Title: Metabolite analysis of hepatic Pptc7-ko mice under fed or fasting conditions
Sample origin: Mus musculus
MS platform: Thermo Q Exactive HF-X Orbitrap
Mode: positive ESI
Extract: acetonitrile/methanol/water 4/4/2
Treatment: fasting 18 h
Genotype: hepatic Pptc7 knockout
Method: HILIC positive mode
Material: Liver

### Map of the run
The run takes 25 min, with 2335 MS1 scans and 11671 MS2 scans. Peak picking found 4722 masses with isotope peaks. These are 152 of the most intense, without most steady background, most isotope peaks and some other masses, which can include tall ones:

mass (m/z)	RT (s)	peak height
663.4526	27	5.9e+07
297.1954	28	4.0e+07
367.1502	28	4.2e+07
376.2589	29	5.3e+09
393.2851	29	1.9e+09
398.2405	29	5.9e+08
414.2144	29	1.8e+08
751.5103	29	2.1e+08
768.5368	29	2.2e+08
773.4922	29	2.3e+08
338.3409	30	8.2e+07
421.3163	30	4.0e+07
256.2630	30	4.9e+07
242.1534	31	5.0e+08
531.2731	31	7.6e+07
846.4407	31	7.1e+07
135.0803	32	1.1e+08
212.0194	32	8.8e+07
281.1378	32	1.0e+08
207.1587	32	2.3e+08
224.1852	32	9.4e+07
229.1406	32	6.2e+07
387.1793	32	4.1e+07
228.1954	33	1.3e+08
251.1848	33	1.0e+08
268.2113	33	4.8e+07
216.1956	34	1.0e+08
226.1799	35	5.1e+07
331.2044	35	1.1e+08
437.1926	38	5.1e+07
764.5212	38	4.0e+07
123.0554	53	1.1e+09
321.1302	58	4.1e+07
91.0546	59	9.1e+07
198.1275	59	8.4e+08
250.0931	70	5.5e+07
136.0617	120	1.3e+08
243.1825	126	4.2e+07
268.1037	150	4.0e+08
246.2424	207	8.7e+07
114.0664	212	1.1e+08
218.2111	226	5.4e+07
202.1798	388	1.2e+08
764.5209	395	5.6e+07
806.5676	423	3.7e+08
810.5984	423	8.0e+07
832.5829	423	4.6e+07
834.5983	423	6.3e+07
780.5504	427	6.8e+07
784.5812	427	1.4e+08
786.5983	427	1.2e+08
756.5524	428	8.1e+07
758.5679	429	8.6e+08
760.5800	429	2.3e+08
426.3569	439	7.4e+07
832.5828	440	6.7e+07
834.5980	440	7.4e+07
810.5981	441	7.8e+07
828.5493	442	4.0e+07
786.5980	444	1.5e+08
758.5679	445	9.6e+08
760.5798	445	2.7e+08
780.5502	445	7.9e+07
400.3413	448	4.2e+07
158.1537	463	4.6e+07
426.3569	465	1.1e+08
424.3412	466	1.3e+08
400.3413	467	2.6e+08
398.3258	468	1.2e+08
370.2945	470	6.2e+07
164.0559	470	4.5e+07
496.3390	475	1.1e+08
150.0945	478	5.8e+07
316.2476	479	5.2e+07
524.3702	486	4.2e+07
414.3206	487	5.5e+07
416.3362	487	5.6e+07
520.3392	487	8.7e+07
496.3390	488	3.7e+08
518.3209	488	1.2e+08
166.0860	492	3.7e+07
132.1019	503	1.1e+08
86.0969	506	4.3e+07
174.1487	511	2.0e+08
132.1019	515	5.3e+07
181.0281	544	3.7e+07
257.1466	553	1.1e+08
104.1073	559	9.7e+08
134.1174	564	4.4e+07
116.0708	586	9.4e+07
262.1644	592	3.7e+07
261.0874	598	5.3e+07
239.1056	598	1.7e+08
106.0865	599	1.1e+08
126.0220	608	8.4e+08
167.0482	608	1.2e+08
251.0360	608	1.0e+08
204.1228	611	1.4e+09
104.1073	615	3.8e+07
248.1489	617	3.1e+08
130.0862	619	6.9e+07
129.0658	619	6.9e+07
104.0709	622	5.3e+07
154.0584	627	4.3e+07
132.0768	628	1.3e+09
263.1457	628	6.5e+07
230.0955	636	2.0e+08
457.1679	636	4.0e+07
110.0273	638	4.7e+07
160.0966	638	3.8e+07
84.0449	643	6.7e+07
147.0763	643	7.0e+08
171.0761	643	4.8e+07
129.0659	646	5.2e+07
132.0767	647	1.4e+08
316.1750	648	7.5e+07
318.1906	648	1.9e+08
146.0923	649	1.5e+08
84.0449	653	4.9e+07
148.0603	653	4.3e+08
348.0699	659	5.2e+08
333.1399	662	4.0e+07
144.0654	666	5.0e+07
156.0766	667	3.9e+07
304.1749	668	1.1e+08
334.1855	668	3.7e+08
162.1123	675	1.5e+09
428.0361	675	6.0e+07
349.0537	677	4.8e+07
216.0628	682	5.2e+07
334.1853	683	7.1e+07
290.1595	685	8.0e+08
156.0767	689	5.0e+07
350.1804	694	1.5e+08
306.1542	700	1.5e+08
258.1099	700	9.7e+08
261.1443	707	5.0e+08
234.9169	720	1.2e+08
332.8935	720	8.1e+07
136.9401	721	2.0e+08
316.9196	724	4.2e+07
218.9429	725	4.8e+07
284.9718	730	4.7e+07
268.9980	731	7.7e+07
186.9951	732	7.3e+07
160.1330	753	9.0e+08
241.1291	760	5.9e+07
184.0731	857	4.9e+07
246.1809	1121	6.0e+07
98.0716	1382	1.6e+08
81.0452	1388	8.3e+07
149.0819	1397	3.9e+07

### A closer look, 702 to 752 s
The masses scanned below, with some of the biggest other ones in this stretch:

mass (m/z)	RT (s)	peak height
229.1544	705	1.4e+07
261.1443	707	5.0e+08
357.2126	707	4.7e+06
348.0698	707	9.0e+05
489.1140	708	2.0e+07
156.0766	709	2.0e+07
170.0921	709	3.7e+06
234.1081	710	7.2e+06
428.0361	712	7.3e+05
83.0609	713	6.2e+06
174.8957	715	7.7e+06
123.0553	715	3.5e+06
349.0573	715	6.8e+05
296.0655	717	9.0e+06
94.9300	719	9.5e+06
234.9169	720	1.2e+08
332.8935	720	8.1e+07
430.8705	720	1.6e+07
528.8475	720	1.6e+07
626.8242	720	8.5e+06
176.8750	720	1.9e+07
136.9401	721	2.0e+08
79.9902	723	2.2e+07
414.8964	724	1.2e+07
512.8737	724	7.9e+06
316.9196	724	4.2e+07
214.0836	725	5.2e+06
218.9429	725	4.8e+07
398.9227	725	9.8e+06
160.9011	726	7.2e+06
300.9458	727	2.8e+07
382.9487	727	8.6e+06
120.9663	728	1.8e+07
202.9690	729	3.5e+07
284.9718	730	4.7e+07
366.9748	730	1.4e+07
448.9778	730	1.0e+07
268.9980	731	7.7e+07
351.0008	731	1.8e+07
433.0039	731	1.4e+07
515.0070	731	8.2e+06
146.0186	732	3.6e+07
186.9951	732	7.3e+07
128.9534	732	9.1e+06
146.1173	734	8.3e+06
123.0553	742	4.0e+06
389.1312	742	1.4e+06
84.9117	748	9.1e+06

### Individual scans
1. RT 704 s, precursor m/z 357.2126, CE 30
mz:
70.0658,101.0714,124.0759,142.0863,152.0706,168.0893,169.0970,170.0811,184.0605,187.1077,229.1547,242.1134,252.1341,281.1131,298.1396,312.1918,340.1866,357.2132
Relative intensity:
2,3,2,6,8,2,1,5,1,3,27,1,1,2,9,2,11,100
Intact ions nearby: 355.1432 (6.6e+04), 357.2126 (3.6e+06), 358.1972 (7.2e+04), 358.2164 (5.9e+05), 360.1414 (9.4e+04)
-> Ion formula probably C16H29N4O5+. Confidence 0.87.
Peak formulas, by exact mass:
  m/z 357.2132 C16H29N4O5+ (precursor)
  m/z 340.1866 C16H26N3O5+ loss of NH3
  m/z 312.1918 C15H26N3O4+ loss of CH3NO
  m/z 298.1396 C13H20N3O5+ loss of C3H9N
  m/z 252.1341 C12H18N3O3+
  m/z 242.1134 C10H16N3O4+
  m/z 229.1547 C11H21N2O3+
  m/z 187.1077 C8H15N2O3+
  m/z 184.0605 C8H10NO4+
  m/z 170.0811 C8H12NO3+
  m/z 169.0970 C8H13N2O2+
  m/z 152.0706 C8H10NO2+
  m/z 142.0863 C7H12NO2+
  m/z 124.0759 C7H10NO+
  m/z 101.0714 C4H9N2O+
  m/z 70.0658 C4H8N+

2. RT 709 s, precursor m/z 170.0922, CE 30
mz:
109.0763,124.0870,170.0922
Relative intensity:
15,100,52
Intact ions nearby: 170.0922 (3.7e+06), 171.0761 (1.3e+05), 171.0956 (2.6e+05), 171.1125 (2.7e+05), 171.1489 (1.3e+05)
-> Tentatively 1-Methyl-L-histidine, Cn1cnc(CC(N)C(=O)O)c1 (C7H11N3O2, [M+H]+). Confidence 0.60.
Structure candidates for C7H11N3O2 [M+H]+, most likely first:
  1-Methyl-L-histidine, Cn1cnc(CC(N)C(=O)O)c1, p=0.60
  3-methylhistidine, Cn1cncc1CC(N)C(=O)O, p=0.04
  none of these, p=0.36
Peak formulas, by exact mass:
  m/z 170.0922 C7H12N3O2+ (precursor)
  m/z 124.0870 C6H10N3+ loss of CH2O2
  m/z 109.0763 C6H9N2+ loss of CH3NO2

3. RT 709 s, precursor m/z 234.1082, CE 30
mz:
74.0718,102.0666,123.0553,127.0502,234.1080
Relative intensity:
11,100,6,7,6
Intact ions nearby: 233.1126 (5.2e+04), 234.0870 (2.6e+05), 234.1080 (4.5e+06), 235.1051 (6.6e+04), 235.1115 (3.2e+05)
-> Likely formula C8H15N3O5 ([M+H]+, ion C8H16N3O5+). Confidence 0.92.
Peak formulas, by exact mass:
  m/z 234.1080 C8H16N3O5+ (precursor)
  m/z 127.0502 C5H7N2O2+
  m/z 123.0553 C6H7N2O+
  m/z 102.0666 C3H8N3O+

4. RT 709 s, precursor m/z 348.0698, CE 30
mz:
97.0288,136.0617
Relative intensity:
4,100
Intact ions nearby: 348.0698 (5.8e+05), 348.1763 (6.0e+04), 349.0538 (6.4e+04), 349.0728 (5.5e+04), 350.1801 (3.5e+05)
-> Tentatively adenosine 5'-monophosphate, Nc1ncnc2c1ncn2C1OC(COP(=O)(O)O)C(O)C1O or a related isomer (C10H14N5O7P, [M+H]+). This scan alone may not settle the call. Confidence 0.58.
Structure candidates for C10H14N5O7P [M+H]+, most likely first:
  adenosine 5'-monophosphate, Nc1ncnc2c1ncn2C1OC(COP(=O)(O)O)C(O)C1O, p=0.40
  2'-Adenylic acid, Nc1ncnc2c1ncn2C1OC(CO)C(O)C1OP(=O)(O)O, p=0.06
  3'-AMP, Nc1ncnc2c1ncn2C1OC(CO)C(OP(=O)(O)O)C1O, p=0.05
  Alpha-adenosine monophosphate, Nc1ncnc2ncn(C3OC(COP(=O)(O)O)C(O)C3O)c12, p=0.03
  none of these, p=0.46
Peak formulas, by exact mass:
  m/z 136.0617 C5H6N5+
  m/z 97.0288 C5H5O2+

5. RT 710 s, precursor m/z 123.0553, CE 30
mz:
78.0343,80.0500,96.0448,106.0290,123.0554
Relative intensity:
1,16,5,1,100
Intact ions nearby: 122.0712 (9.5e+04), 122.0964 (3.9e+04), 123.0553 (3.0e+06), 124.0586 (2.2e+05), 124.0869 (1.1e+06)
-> Tentatively Nicotinamide, NC(=O)c1cccnc1 (C6H6N2O, [M+H]+). Confidence 0.65.
Structure candidates for C6H6N2O [M+H]+, most likely first:
  Nicotinamide, NC(=O)c1cccnc1, p=0.65
  none of these, p=0.35
Peak formulas, by exact mass:
  m/z 123.0554 C6H7N2O+ (precursor)
  m/z 106.0290 C6H4NO+ loss of NH3
  m/z 96.0448 C5H6NO+ loss of HCN
  m/z 80.0500 C5H6N+ loss of HNCO
  m/z 78.0343 C5H4N+ loss of CH3NO

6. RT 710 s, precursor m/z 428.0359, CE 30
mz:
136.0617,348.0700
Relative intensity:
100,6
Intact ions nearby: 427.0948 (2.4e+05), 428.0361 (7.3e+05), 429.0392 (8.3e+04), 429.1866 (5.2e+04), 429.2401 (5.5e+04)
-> Tentatively Adenosine 5'-diphosphate, Nc1ncnc2c1ncn2C1OC(COP(=O)(O)OP(=O)(O)O)C(O)C1O (C10H15N5O10P2, [M+H]+). Confidence 0.69.
Structure candidates for C10H15N5O10P2 [M+H]+, most likely first:
  Adenosine 5'-diphosphate, Nc1ncnc2c1ncn2C1OC(COP(=O)(O)OP(=O)(O)O)C(O)C1O, p=0.69
  Adenosine 3',5'-diphosphate, Nc1ncnc2c1ncn2C1OC(COP(=O)(O)O)C(OP(=O)(O)O)C1O, p=0.05
  none of these, p=0.26
Peak formulas, by exact mass:
  m/z 348.0700 C10H15N5O7P+ loss of HPO3
  m/z 136.0617 C5H6N5+

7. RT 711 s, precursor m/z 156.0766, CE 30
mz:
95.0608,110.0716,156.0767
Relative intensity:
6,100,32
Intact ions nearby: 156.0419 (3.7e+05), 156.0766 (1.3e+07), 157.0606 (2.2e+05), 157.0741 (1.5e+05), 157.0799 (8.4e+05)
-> Tentatively histidine, NC(Cc1c[nH]cn1)C(=O)O or a related isomer (C6H9N3O2, [M+H]+). Confidence 0.56.
Structure candidates for C6H9N3O2 [M+H]+, most likely first:
  histidine, NC(Cc1c[nH]cn1)C(=O)O, p=0.47
  none of these, p=0.53
Peak formulas, by exact mass:
  m/z 156.0767 C6H10N3O2+ (precursor)
  m/z 110.0716 C5H8N3+ loss of CH2O2
  m/z 95.0608 C5H7N2+ loss of CH3NO2

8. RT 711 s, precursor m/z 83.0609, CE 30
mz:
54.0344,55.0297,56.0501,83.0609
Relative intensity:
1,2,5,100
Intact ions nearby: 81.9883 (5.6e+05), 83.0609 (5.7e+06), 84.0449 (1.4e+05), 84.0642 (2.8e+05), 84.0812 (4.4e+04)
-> Ion formula probably C4H7N2+. Confidence 0.83.
Structure candidates for C4H6N2 [M+H]+, most likely first:
  Fomepizole, Cc1cn[nH]c1, p=0.32
  4-methylimidazole, Cc1cnc[nH]1, p=0.12
  1-Methylimidazole, Cn1ccnc1, p=0.04
  2-Methylimidazole, Cc1ncc[nH]1, p=0.04
  none of these, p=0.48
Peak formulas, by exact mass:
  m/z 83.0609 C4H7N2+ (precursor)
  m/z 56.0501 C3H6N+ loss of HCN
  m/z 55.0297 C2H3N2+ loss of C2H4
  m/z 54.0344 C3H4N+ loss of CH3N

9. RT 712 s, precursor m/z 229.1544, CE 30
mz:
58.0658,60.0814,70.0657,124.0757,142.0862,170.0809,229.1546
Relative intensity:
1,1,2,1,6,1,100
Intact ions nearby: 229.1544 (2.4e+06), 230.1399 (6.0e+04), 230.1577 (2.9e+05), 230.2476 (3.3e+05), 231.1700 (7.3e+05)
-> [M]+ of C11H21N2O3, probably Tmap, CC(C(=O)N1CCCC1C(=O)[O-])[N+](C)(C)C. Confidence 0.70. Class: Carboxylic acids and derivatives.
Structure candidates for C11H20N2O3 [M]+, most likely first:
  Tmap, CC(C(=O)N1CCCC1C(=O)[O-])[N+](C)(C)C, p=0.70
  none of these, p=0.30
Peak formulas, by exact mass:
  m/z 229.1546 C11H21N2O3+ (precursor)
  m/z 170.0809 C8H12NO3+ loss of C3H9N
  m/z 142.0862 C7H12NO2+ loss of C4H9NO
  m/z 124.0757 C7H10NO+
  m/z 70.0657 C4H8N+ pyrrolinium (proline/pyrrolidine immonium)
  m/z 60.0814 C3H10N+ protonated trimethylamine
  m/z 58.0658 C3H8N+

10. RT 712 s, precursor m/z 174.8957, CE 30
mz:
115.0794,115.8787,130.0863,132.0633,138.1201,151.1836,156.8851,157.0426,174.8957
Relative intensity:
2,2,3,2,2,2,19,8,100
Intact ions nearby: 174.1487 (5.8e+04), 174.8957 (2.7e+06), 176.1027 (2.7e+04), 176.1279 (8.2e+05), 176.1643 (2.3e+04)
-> Mass differences fit H2O to 156.8851. No confident formula. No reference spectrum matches.

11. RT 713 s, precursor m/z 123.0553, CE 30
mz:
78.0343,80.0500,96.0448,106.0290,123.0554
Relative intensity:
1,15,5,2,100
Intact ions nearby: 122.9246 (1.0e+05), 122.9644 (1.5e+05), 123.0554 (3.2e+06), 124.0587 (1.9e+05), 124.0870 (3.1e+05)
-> Tentatively Nicotinamide, NC(=O)c1cccnc1 (C6H6N2O, [M+H]+). Confidence 0.65. Class: Pyridines and derivatives.
Structure candidates for C6H6N2O [M+H]+, most likely first:
  Nicotinamide, NC(=O)c1cccnc1, p=0.65
  none of these, p=0.35
Peak formulas, by exact mass:
  m/z 123.0554 C6H7N2O+ (precursor)
  m/z 106.0290 C6H4NO+ loss of NH3
  m/z 96.0448 C5H6NO+ loss of HCN
  m/z 80.0500 C5H6N+ loss of HNCO
  m/z 78.0343 C5H4N+ loss of CH3NO

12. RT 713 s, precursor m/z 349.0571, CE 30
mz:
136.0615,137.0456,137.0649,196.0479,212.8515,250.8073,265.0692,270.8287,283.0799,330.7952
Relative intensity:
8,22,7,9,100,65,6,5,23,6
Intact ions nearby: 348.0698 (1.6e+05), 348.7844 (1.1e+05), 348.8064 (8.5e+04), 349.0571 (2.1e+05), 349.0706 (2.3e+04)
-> Likely inorganic or metal-containing ion. Confidence 0.80. The spectrum may be mixed.

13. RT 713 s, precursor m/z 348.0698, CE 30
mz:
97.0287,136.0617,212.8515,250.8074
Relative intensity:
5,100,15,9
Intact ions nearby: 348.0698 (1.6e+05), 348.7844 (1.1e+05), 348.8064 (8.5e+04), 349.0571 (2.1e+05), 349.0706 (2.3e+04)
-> [M+H]+ of C10H14N5O7P, probably adenosine 5'-monophosphate, Nc1ncnc2c1ncn2C1OC(COP(=O)(O)O)C(O)C1O. Confidence 0.82. Class: Purine nucleotides.
Structure candidates for C10H14N5O7P [M+H]+, most likely first:
  adenosine 5'-monophosphate, Nc1ncnc2c1ncn2C1OC(COP(=O)(O)O)C(O)C1O, p=0.82
  none of these, p=0.18
Peak formulas, by exact mass:
  m/z 136.0617 C5H6N5+ protonated adenine
  m/z 97.0287 C5H5O2+

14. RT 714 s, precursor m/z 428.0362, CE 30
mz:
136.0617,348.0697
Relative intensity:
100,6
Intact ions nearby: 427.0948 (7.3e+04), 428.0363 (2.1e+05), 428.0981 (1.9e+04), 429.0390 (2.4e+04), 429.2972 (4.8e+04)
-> Tentatively Adenosine 5'-diphosphate, Nc1ncnc2c1ncn2C1OC(COP(=O)(O)OP(=O)(O)O)C(O)C1O (C10H15N5O10P2, [M+H]+). Confidence 0.69.
Structure candidates for C10H15N5O10P2 [M+H]+, most likely first:
  Adenosine 5'-diphosphate, Nc1ncnc2c1ncn2C1OC(COP(=O)(O)OP(=O)(O)O)C(O)C1O, p=0.69
  Adenosine 3',5'-diphosphate, Nc1ncnc2c1ncn2C1OC(COP(=O)(O)O)C(OP(=O)(O)O)C1O, p=0.05
  none of these, p=0.26
Peak formulas, by exact mass:
  m/z 348.0697 C10H15N5O7P+ loss of HPO3
  m/z 136.0617 C5H6N5+

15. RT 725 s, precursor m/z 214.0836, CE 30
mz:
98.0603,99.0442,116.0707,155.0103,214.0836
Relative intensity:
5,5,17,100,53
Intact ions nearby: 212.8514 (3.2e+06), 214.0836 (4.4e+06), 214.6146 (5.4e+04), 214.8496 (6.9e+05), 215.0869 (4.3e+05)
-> Composition C8H17KNO3+; not identified further. Another ion of the same compound would help confirm this. Confidence 0.93.
Peak formulas, by exact mass:
  m/z 214.0836 C8H17KNO3+ (precursor)
  m/z 155.0103 C5H8KO3+ loss of C3H9N
  m/z 116.0707 C5H10NO2+ loss of C3H7KO
  m/z 99.0442 C5H7O2+
  m/z 98.0603 C5H8NO+

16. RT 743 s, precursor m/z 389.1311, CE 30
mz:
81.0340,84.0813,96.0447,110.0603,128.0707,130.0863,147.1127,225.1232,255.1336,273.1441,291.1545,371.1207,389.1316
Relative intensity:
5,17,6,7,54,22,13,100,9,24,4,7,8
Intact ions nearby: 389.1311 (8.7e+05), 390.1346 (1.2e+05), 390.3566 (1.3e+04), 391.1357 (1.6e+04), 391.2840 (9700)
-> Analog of fructosyl-lysine (NC(CCCCNCC(=O)C(O)C(O)C(O)CO)C(=O)O); mass difference +79.9663, +HO3P. Likely C12H25N2O10P, observed as [M+H]+. Treat the relationship as a lead only.
Peak formulas, by exact mass:
  m/z 389.1316 C12H26N2O10P+ (precursor)
  m/z 371.1207 C12H24N2O9P+ loss of H2O
  m/z 291.1545 C12H23N2O6+ loss of H3PO4
  m/z 225.1232 C11H17N2O3+
  m/z 147.1127 C6H15N2O2+
  m/z 130.0863 C6H12NO2+
  m/z 128.0707 C6H10NO2+
  m/z 110.0603 C6H8NO+
  m/z 96.0447 C5H6NO+
  m/z 84.0813 C5H10N+
  m/z 81.0340 C5H5O+

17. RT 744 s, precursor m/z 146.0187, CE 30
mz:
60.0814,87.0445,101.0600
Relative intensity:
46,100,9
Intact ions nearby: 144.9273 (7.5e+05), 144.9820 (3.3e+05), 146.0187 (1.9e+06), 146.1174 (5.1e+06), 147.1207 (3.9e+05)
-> No confident formula. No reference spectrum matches. The spectrum may be mixed.

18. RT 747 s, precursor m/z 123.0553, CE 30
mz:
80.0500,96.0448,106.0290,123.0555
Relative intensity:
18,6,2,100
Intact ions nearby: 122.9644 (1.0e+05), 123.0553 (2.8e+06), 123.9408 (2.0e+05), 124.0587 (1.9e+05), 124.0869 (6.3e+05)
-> Tentatively Nicotinamide, NC(=O)c1cccnc1 (C6H6N2O, [M+H]+). Confidence 0.64.
Structure candidates for C6H6N2O [M+H]+, most likely first:
  Nicotinamide, NC(=O)c1cccnc1, p=0.64
  none of these, p=0.36
Peak formulas, by exact mass:
  m/z 123.0555 C6H7N2O+ (precursor)
  m/z 106.0290 C6H4NO+ loss of NH3
  m/z 96.0448 C5H6NO+ loss of HCN
  m/z 80.0500 C5H6N+ loss of HNCO

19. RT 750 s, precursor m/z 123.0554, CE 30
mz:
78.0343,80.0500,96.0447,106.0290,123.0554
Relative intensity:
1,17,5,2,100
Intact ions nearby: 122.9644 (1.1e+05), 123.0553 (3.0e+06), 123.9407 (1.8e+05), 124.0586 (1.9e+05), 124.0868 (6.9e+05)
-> Tentatively Nicotinamide, NC(=O)c1cccnc1 (C6H6N2O, [M+H]+). Confidence 0.65. Class: Pyridines and derivatives.
Structure candidates for C6H6N2O [M+H]+, most likely first:
  Nicotinamide, NC(=O)c1cccnc1, p=0.65
  none of these, p=0.35
Peak formulas, by exact mass:
  m/z 123.0554 C6H7N2O+ (precursor)
  m/z 106.0290 C6H4NO+ loss of NH3
  m/z 96.0447 C5H6NO+ loss of HCN
  m/z 80.0500 C5H6N+ loss of HNCO
  m/z 78.0343 C5H4N+ loss of CH3NO

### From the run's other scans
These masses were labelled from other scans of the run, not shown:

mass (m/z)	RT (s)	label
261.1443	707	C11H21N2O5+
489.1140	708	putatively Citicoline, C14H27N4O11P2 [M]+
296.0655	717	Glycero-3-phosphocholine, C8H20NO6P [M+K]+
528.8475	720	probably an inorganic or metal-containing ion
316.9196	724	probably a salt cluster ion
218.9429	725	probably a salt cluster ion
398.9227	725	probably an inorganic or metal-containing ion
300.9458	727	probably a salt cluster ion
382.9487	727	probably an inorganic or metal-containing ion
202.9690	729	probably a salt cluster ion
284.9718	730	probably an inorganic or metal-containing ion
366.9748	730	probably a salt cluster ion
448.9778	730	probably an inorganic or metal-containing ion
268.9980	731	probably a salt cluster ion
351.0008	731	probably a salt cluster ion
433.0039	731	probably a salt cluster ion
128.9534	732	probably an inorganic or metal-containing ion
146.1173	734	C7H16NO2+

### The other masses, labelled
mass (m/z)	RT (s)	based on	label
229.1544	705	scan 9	likely Tmap, C11H21N2O3 [M]+
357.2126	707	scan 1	tentatively C16H29N4O5+
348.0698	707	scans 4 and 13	likely adenosine 5'-monophosphate, C10H14N5O7P [M+H]+
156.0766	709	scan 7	tentatively histidine or an isomer, C6H9N3O2 [M+H]+
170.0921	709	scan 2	tentatively 1-Methyl-L-histidine, C7H11N3O2 [M+H]+
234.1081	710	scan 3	probably C8H15N3O5 [M+H]+
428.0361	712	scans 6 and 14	tentatively Adenosine 5'-diphosphate, C10H15N5O10P2 [M+H]+
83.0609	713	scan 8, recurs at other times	tentatively C4H7N2+ (perhaps background, or a peak's tail)
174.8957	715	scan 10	not assigned
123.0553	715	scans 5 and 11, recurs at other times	tentatively Nicotinamide, C6H6N2O [M+H]+ (perhaps background, or a peak's tail)
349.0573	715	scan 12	probably an inorganic or metal-containing ion
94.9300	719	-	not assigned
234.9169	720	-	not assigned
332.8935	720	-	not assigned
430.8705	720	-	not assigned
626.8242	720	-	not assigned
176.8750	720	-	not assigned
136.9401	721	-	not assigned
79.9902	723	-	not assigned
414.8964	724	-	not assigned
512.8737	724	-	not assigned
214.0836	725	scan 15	probably C8H17KNO3+
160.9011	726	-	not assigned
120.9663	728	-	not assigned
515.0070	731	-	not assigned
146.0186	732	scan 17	not assigned
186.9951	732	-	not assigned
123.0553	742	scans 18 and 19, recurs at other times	tentatively Nicotinamide, C6H6N2O [M+H]+ (perhaps background, or a peak's tail)
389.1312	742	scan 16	probably C12H25N2O10P [M+H]+
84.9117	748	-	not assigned